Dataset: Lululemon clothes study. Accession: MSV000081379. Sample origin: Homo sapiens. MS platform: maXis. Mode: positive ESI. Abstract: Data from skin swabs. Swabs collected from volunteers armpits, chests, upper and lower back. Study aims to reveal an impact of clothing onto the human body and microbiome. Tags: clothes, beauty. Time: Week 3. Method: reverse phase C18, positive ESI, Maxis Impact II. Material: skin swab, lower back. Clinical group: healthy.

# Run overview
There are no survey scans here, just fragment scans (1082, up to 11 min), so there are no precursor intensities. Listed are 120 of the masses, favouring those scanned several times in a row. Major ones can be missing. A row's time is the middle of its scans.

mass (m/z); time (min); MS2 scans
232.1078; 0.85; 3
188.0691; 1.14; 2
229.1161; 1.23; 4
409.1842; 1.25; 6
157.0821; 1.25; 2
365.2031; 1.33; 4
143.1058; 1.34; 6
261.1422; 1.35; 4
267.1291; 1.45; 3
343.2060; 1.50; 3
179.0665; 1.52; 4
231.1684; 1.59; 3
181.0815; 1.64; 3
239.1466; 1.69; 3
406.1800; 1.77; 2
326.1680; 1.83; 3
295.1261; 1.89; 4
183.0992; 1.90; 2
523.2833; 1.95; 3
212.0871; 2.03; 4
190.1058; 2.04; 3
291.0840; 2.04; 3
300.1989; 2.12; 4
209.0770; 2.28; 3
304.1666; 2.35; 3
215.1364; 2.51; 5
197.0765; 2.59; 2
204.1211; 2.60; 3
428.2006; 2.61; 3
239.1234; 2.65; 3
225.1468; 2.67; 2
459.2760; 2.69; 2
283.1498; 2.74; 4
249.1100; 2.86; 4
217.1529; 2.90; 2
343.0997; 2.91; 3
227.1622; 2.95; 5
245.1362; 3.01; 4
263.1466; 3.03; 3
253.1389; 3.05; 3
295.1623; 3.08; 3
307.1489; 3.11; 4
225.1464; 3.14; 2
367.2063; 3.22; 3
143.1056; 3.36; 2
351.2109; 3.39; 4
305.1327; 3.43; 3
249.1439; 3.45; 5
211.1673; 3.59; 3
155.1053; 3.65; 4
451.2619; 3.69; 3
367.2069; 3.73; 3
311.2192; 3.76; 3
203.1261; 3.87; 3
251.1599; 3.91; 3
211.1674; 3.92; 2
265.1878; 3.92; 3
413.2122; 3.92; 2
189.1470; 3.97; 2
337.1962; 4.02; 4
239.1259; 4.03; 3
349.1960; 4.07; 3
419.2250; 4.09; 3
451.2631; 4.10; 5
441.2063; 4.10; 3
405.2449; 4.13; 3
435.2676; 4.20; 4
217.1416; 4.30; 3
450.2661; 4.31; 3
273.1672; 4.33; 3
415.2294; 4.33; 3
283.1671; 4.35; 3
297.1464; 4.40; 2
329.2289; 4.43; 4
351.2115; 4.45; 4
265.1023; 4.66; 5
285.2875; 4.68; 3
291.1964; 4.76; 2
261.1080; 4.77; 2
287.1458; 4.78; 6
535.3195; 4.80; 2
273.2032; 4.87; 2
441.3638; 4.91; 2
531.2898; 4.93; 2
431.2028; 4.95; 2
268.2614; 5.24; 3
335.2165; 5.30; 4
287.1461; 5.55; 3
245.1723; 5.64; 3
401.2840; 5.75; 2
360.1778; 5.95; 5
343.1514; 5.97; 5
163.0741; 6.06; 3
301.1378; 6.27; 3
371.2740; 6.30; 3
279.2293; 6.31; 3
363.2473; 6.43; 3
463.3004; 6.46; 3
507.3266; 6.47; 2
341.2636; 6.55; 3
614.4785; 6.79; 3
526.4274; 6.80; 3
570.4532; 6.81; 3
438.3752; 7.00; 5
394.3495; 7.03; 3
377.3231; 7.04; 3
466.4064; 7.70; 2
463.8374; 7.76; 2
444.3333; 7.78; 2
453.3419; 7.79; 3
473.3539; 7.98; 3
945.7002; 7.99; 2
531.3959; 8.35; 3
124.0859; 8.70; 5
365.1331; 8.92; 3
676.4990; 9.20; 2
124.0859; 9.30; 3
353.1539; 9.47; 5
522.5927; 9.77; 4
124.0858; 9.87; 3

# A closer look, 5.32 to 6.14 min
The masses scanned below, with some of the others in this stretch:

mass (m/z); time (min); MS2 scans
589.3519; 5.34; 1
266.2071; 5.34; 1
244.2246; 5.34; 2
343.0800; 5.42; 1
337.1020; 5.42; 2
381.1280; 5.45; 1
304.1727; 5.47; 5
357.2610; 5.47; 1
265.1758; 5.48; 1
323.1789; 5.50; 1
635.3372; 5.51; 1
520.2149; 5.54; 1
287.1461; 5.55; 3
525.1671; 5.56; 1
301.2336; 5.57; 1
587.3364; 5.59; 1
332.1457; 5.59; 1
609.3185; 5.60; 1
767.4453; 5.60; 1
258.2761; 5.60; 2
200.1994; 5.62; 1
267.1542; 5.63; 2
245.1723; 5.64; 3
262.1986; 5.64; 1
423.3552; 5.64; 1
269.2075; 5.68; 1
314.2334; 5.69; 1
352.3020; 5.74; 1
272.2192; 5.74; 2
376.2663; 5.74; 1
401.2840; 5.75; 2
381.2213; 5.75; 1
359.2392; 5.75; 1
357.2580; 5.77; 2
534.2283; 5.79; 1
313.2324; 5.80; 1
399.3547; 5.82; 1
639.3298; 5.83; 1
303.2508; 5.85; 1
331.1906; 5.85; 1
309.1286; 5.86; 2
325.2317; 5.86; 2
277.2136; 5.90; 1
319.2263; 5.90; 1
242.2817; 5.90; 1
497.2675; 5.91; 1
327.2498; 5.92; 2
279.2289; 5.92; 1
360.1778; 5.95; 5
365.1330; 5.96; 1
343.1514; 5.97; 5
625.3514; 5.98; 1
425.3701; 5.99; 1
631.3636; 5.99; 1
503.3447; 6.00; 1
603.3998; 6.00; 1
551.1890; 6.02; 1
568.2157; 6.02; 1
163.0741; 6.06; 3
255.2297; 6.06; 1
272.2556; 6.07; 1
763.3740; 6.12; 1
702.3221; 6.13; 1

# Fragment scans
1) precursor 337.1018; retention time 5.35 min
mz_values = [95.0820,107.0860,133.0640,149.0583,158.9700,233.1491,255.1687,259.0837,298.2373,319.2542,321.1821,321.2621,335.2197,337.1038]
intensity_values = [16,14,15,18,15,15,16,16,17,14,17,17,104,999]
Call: Ion formula probably C18H18NaO5+. This ion alone may not settle the call.

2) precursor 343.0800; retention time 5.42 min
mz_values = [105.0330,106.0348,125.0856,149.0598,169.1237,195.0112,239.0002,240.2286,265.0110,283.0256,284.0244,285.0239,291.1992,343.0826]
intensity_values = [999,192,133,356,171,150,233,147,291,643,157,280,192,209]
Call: No confident formula. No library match.

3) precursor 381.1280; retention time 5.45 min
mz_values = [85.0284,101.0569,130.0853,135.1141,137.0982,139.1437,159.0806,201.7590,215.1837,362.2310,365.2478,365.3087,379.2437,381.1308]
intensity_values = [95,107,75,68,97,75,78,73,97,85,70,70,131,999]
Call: Ion formula probably C20H22NaO6+. This ion alone may not settle the call.

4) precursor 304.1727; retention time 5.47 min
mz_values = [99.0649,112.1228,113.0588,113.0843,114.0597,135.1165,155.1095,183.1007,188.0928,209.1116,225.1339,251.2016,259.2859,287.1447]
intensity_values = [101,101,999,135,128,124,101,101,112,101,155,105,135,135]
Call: Ion formula probably C14H26NO6+. This scan alone may not settle the call. Confidence 0.52.
Candidates for C14H22O6 [M+NH4]+, with the chance of each:
C=C(C)C(=O)OCCOCCOCCOC(=O)C(=C)C 22%
none of these 78%
Peak assignments:
113.0588: C6H9O2+
135.1165: C10H15+
183.1007: C10H15O3+
188.0928: C8H14NO4+
225.1339: C9H21O6+ (C5H5N lost)

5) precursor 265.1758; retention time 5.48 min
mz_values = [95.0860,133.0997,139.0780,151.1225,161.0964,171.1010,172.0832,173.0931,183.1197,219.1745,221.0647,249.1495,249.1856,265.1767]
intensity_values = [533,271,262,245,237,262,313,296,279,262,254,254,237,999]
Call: Formula candidates: C11H25N2O5+, score 0.14. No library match.

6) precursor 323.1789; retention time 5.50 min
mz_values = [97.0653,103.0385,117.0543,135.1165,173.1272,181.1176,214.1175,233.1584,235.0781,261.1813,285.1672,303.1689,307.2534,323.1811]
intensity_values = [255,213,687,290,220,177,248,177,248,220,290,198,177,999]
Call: Fragments with one fitting formula: 117.0543 C5H9O3+, 103.0385 C4H7O3+. No confident formula. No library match.

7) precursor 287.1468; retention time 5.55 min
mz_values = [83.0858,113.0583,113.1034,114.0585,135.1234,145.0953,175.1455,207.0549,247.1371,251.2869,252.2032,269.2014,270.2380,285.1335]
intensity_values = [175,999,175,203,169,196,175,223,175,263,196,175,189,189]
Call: Ion formula probably C14H23O6+. This scan alone may not settle the call. Some main peaks are unassigned, so the spectrum may be mixed.

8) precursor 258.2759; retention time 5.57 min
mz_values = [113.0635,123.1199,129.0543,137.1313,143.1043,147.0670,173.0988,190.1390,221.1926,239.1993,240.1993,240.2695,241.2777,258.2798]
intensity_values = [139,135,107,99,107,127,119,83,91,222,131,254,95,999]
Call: Ion formula probably C16H36NO+. This scan alone may not settle the call.

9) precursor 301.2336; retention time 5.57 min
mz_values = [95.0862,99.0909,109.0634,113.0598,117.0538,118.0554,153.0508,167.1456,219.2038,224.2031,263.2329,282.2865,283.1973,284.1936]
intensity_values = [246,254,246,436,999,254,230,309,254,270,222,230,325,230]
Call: Fragments with one fitting formula: 117.0538 C5H9O3+, 99.0909 C5H11N2+, 95.0862 C7H11+. No confident formula. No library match.

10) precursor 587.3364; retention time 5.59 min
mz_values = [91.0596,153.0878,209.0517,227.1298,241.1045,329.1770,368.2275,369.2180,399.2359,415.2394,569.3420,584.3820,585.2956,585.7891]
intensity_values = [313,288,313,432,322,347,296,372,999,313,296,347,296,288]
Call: Ion formula probably C30H51O11+. This scan alone may not settle the call. Some main peaks are unassigned, so the spectrum may be mixed.

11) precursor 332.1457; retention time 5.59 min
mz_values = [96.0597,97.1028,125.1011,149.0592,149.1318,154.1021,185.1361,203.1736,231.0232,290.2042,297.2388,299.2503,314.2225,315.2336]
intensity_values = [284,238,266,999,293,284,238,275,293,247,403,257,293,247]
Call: Ion formula probably C18H22NO5+. This scan alone may not settle the call. Some main peaks are unassigned, so the spectrum may be mixed.

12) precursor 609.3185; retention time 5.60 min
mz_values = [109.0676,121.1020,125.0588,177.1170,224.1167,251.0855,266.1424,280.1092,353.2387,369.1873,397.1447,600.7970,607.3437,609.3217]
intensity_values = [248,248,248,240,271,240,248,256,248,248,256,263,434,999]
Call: Ion formula probably C30H50NaO11+. This ion alone may not settle the call.

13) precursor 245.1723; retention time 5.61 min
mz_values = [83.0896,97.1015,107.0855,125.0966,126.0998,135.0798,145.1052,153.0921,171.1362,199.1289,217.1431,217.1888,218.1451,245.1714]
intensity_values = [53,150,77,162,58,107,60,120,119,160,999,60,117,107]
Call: Tentatively Diethyl azelate, CCOC(=O)CCCCCCCC(=O)OCC (C13H24O4, [M+H]+). Confidence 0.63. Class: Fatty Acyls.
Candidates for C13H24O4 [M+H]+, with the chance of each:
Diethyl azelate, CCOC(=O)CCCCCCCC(=O)OCC 63%
none of these 37%
Peak assignments:
97.1015: C7H13+
107.0855: C8H11+
125.0966: C8H13O+
171.1362: C10H19O2+ (C3H6O2 lost)
217.1431: C11H21O4+ (C2H4 lost)

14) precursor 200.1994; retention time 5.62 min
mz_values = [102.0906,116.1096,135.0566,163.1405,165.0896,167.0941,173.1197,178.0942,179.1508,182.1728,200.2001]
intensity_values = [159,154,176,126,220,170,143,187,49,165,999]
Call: Ion formula probably C12H26NO+. This scan alone may not settle the call. Some main peaks are unassigned, so the spectrum may be mixed.

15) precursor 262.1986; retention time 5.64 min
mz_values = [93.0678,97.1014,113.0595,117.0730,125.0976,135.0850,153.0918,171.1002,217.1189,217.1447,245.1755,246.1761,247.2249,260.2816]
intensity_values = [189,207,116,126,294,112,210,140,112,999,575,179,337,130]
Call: Elutes with scan 13, and together they fit one molecule, C13H24O4, as [M+H]+ there and [M+NH4]+ here. That would make the ion C13H28NO4+.
Peak assignments:
97.1014: C7H13+
113.0595: C6H9O2+
125.0976: C8H13O+
217.1447: C11H21O4+ (C2H7N lost)
245.1755: C13H25O4+ (NH3 lost)

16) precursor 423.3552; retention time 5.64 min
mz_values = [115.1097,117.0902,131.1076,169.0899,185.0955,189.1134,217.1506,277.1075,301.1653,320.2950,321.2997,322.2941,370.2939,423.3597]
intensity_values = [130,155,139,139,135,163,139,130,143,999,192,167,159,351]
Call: Ion formula probably C25H47N2O3+. This scan alone may not settle the call.

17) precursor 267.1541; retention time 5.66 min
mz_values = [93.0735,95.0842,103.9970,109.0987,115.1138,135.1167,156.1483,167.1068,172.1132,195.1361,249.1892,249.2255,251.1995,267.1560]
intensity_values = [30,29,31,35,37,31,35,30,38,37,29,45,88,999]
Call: Ion formula probably C13H24NaO4+. This ion alone may not settle the call.

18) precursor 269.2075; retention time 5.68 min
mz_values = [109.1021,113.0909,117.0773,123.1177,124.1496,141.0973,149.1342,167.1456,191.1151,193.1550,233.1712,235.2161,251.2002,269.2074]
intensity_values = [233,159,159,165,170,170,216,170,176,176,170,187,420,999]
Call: Fragments with one fitting formula: 149.1342 C11H17+, 123.1177 C9H15+, 109.1021 C8H13+. No confident formula. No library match.

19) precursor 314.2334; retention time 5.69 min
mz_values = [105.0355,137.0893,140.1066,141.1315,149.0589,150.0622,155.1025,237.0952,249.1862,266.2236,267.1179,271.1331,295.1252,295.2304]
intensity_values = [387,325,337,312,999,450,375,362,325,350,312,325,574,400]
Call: Ion formula probably C17H32NO4+. The call may need more than this one scan.

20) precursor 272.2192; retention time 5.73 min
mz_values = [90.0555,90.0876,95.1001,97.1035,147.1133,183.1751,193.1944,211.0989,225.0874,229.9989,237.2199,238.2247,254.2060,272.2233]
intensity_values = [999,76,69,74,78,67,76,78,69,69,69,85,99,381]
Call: Ion formula probably C15H30NO3+. Confidence 0.68.
Peak assignments:
90.0555: C3H8NO2+
183.1751: C12H23O+ (C3H7NO2 lost)
193.1944: C14H25+ (CH5NO3 lost)
272.2233: C15H30NO3+ (precursor)

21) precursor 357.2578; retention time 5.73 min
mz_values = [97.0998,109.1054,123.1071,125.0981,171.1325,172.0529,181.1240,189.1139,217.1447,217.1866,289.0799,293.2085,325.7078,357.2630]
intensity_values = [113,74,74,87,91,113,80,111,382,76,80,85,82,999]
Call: Fragments with one fitting formula: 97.0998 C7H13+. No confident formula. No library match.

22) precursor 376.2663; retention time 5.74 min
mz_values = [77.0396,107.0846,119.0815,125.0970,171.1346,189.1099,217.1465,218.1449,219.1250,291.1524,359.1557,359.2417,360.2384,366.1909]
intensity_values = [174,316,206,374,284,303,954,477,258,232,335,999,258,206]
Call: Losses from the precursor: NH3 to 359.2417. No confident formula. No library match.

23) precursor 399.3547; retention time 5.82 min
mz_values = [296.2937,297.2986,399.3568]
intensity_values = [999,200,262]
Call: Likely pendecamaine, CCCCCCCCCCCCCCCC(=O)NCCC[N+](C)(C)CC(=O)[O-] or a close isomer (C23H46N2O3, [M+H]+). Confidence 0.80. Class: Carboxylic acids and derivatives.
Peak assignments:
296.2937: C19H38NO+
399.3568: C23H47N2O3+ (precursor)

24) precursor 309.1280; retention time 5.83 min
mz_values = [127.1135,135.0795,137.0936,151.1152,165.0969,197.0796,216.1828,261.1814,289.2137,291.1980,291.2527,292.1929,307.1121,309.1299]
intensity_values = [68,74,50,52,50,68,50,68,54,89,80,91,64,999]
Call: Ion formula probably C14H22NaO6+. This ion alone may not settle the call.

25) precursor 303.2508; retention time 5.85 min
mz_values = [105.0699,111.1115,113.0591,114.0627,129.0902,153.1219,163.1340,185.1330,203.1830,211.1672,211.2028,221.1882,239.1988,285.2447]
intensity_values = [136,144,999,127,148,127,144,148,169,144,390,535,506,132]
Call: Ion formula probably C17H35O4+. This scan alone may not settle the call. Confidence 0.78.
Peak assignments:
105.0699: C8H9+
113.0591: C6H9O2+
129.0902: C7H13O2+
163.1340: C8H19O3+
221.1882: C15H25O+
239.1988: C15H27O2+
285.2447: C17H33O3+ (H2O lost)

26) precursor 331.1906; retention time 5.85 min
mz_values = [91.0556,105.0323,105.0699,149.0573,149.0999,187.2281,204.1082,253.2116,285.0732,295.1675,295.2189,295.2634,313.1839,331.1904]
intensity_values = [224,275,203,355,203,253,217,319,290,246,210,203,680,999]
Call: Ion formula probably C20H27O4+. Some main peaks are unassigned, so the spectrum may be mixed.

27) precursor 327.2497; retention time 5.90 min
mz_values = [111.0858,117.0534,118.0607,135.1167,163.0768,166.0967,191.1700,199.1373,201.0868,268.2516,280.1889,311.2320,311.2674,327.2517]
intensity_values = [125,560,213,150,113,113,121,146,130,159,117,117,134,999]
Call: Ion formula probably C19H35O4+. This scan alone may not settle the call.

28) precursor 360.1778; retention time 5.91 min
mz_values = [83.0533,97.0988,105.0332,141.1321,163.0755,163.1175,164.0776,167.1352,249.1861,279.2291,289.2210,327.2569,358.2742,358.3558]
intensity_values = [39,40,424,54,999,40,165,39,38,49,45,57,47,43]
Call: Ion formula probably C20H26NO5+. Confidence 0.61.
Peak assignments:
105.0332: C7H5O+
163.0755: C10H11O2+

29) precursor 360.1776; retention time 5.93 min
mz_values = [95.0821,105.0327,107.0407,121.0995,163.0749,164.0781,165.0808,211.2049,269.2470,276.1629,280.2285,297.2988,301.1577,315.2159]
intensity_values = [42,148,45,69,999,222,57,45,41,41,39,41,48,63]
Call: Ion formula probably C20H26NO5+. Confidence 0.59.
Peak assignments:
105.0327: C7H5O+
121.0995: C9H13+
163.0749: C10H11O2+

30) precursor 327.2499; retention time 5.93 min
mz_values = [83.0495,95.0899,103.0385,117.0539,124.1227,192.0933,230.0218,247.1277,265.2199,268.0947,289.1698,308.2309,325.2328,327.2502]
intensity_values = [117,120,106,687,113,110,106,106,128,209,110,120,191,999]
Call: Ion formula probably C19H35O4+. This scan alone may not settle the call.

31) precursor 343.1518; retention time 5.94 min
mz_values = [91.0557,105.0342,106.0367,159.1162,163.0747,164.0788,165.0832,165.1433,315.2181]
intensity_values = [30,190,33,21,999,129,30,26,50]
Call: Tentatively Di(propylene glycol) dibenzoate, CC(COCC(C)OC(=O)c1ccccc1)OC(=O)c1ccccc1 (C20H22O5, [M+H]+). Confidence 0.59.
Candidates for C20H22O5 [M+H]+, with the chance of each:
Di(propylene glycol) dibenzoate, CC(COCC(C)OC(=O)c1ccccc1)OC(=O)c1ccccc1 59%
2-(2-benzoyloxypropoxy)propyl benzoate, CC(COC(=O)c1ccccc1)OCC(C)OC(=O)c1ccccc1 11%
3-(3-benzoyloxypropoxy)propyl benzoate, O=C(OCCCOCCCOC(=O)c1ccccc1)c1ccccc1 10%
2-(1-benzoyloxypropan-2-yloxy)propyl benzoate, CC(COC(=O)c1ccccc1)OC(C)COC(=O)c1ccccc1 9%
none of these 11%
Peak assignments:
105.0342: C7H5O+
163.0747: C10H11O2+

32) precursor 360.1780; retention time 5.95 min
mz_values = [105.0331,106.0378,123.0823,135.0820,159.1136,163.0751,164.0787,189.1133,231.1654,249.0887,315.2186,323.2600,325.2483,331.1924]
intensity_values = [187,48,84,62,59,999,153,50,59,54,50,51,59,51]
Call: Appears at about the same time as scan 31, and the two masses fit one molecule, C20H22O5, as [M+H]+ there and [M+NH4]+ here. So this ion is probably C20H26NO5+.
Peak assignments:
105.0331: C7H5O+
123.0823: C8H11O+
135.0820: C9H11O+
163.0751: C10H11O2+
189.1133: C9H17O4+
249.0887: C17H13O2+

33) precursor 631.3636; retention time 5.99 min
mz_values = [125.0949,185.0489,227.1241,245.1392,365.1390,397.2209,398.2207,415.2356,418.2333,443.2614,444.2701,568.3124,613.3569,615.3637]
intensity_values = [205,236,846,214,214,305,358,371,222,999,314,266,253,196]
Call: Losses from the precursor: H2O to 613.3569. Formula candidates: C40H47N4O3+, score 0.08. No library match.

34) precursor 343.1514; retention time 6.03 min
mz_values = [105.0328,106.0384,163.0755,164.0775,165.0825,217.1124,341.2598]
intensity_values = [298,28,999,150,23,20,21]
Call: Tentatively Di(propylene glycol) dibenzoate, CC(COCC(C)OC(=O)c1ccccc1)OC(=O)c1ccccc1 (C20H22O5, [M+H]+). This scan alone may not settle the call. Confidence 0.50.
Candidates for C20H22O5 [M+H]+, with the chance of each:
Di(propylene glycol) dibenzoate, CC(COCC(C)OC(=O)c1ccccc1)OC(=O)c1ccccc1 50%
2-(2-benzoyloxypropoxy)propyl benzoate, CC(COC(=O)c1ccccc1)OCC(C)OC(=O)c1ccccc1 8%
3-(3-benzoyloxypropoxy)propyl benzoate, O=C(OCCCOCCCOC(=O)c1ccccc1)c1ccccc1 6%
3-(2-benzoyloxypropoxy)propyl benzoate, CC(COCCCOC(=O)c1ccccc1)OC(=O)c1ccccc1 3%
none of these 33%
Peak assignments:
105.0328: C7H5O+
163.0755: C10H11O2+

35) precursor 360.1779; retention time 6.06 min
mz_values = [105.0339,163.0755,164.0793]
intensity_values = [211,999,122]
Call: Comes out with scan 31, and together they fit one molecule, C20H22O5, as [M+H]+ there and [M+NH4]+ here. Tentatively Di(propylene glycol) dibenzoate, CC(COCC(C)OC(=O)c1ccccc1)OC(=O)c1ccccc1 (C20H22O5, [M+NH4]+). Confidence 0.63. Class: Benzene and substituted derivatives.
Candidates for C20H22O5 [M+NH4]+, with the chance of each:
Di(propylene glycol) dibenzoate, CC(COCC(C)OC(=O)c1ccccc1)OC(=O)c1ccccc1 63%
2-(2-benzoyloxypropoxy)propyl benzoate, CC(COC(=O)c1ccccc1)OCC(C)OC(=O)c1ccccc1 14%
2-(1-benzoyloxypropan-2-yloxy)propyl benzoate, CC(COC(=O)c1ccccc1)OC(C)COC(=O)c1ccccc1 6%
3-(3-benzoyloxypropoxy)propyl benzoate, O=C(OCCCOCCCOC(=O)c1ccccc1)c1ccccc1 4%
none of these 13%
Peak assignments:
105.0339: C7H5O+
163.0755: C10H11O2+

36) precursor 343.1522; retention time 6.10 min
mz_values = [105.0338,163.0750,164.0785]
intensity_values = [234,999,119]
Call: Tentatively Di(propylene glycol) dibenzoate, CC(COCC(C)OC(=O)c1ccccc1)OC(=O)c1ccccc1 (C20H22O5, [M+H]+). Confidence 0.61.
Candidates for C20H22O5 [M+H]+, with the chance of each:
Di(propylene glycol) dibenzoate, CC(COCC(C)OC(=O)c1ccccc1)OC(=O)c1ccccc1 61%
2-(2-benzoyloxypropoxy)propyl benzoate, CC(COC(=O)c1ccccc1)OCC(C)OC(=O)c1ccccc1 11%
3-(3-benzoyloxypropoxy)propyl benzoate, O=C(OCCCOCCCOC(=O)c1ccccc1)c1ccccc1 10%
2-(1-benzoyloxypropan-2-yloxy)propyl benzoate, CC(COC(=O)c1ccccc1)OC(C)COC(=O)c1ccccc1 9%
none of these 9%
Peak assignments:
105.0338: C7H5O+
163.0750: C10H11O2+

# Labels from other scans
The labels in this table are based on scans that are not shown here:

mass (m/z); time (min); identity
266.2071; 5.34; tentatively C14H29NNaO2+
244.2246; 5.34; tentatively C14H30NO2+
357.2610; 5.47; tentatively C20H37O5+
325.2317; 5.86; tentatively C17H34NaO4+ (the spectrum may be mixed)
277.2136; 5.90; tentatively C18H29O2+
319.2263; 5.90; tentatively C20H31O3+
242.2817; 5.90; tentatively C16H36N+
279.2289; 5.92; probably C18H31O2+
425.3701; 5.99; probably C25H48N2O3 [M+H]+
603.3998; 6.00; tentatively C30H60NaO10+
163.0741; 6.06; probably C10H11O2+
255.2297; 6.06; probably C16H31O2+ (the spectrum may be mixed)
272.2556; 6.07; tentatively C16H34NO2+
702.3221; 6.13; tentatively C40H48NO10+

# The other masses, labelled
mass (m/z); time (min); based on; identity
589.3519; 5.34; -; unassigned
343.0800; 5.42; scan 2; unassigned
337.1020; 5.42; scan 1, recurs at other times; tentatively C18H18NaO5+ (perhaps background, or a peak's tail)
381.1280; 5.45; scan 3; tentatively C20H22NaO6+
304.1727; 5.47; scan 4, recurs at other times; tentatively C14H26NO6+ (perhaps background, or a peak's tail)
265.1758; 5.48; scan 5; unassigned
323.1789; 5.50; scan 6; unassigned
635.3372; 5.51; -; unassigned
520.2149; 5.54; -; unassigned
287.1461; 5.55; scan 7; tentatively C14H23O6+ (the spectrum may be mixed)
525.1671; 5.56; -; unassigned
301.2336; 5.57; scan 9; unassigned
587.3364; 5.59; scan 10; tentatively C30H51O11+ (the spectrum may be mixed)
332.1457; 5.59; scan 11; tentatively C18H22NO5+ (the spectrum may be mixed)
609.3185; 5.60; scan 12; tentatively C30H50NaO11+
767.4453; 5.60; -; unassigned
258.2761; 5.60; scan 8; tentatively C16H36NO+
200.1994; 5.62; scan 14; tentatively C12H26NO+ (the spectrum may be mixed)
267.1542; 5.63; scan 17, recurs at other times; tentatively C13H24NaO4+ (perhaps background, or a peak's tail)
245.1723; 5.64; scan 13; tentatively Diethyl azelate, C13H24O4 [M+H]+, usually a lab contaminant
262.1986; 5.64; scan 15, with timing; probably [M+NH4]+ of the molecule that gives 245.1723 (tentatively Diethyl azelate), usually a lab contaminant
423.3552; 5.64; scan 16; tentatively C25H47N2O3+
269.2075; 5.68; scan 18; unassigned
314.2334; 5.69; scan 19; tentatively C17H32NO4+
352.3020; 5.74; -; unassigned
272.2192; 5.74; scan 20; tentatively C15H30NO3+
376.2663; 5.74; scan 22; unassigned
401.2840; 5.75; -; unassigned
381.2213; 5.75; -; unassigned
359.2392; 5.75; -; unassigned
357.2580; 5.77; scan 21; unassigned
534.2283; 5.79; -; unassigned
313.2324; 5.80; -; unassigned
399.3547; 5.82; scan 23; likely pendecamaine or an isomer, C23H46N2O3 [M+H]+, usually a lab contaminant
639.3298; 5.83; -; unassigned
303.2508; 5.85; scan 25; tentatively C17H35O4+
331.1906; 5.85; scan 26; tentatively C20H27O4+ (the spectrum may be mixed)
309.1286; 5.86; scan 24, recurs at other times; tentatively C14H22NaO6+ (perhaps background, or a peak's tail)
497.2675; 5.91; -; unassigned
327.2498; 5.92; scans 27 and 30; tentatively C19H35O4+
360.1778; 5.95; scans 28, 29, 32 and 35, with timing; probably [M+NH4]+ of the molecule that gives 343.1514 (tentatively Di(propylene glycol) dibenzoate), usually a lab contaminant
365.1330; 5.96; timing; probably [M+Na]+ of the molecule that gives 343.1514 (tentatively Di(propylene glycol) dibenzoate), usually a lab contaminant
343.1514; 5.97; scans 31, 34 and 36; tentatively Di(propylene glycol) dibenzoate, C20H22O5 [M+H]+, usually a lab contaminant
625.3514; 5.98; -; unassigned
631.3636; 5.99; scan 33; unassigned
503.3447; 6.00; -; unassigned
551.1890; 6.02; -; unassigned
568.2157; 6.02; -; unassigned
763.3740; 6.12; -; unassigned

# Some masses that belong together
- At 5.64 min, 2 masses probably come from one molecule, tentatively Diethyl azelate (C13H24O4), usually a lab contaminant: 245.1723 [M+H]+ and 262.1986 [M+NH4]+.
- At 5.97 min, 3 masses probably come from one molecule, tentatively Di(propylene glycol) dibenzoate (C20H22O5), usually a lab contaminant: 343.1514 [M+H]+, 365.1330 [M+Na]+ and 360.1778 [M+NH4]+.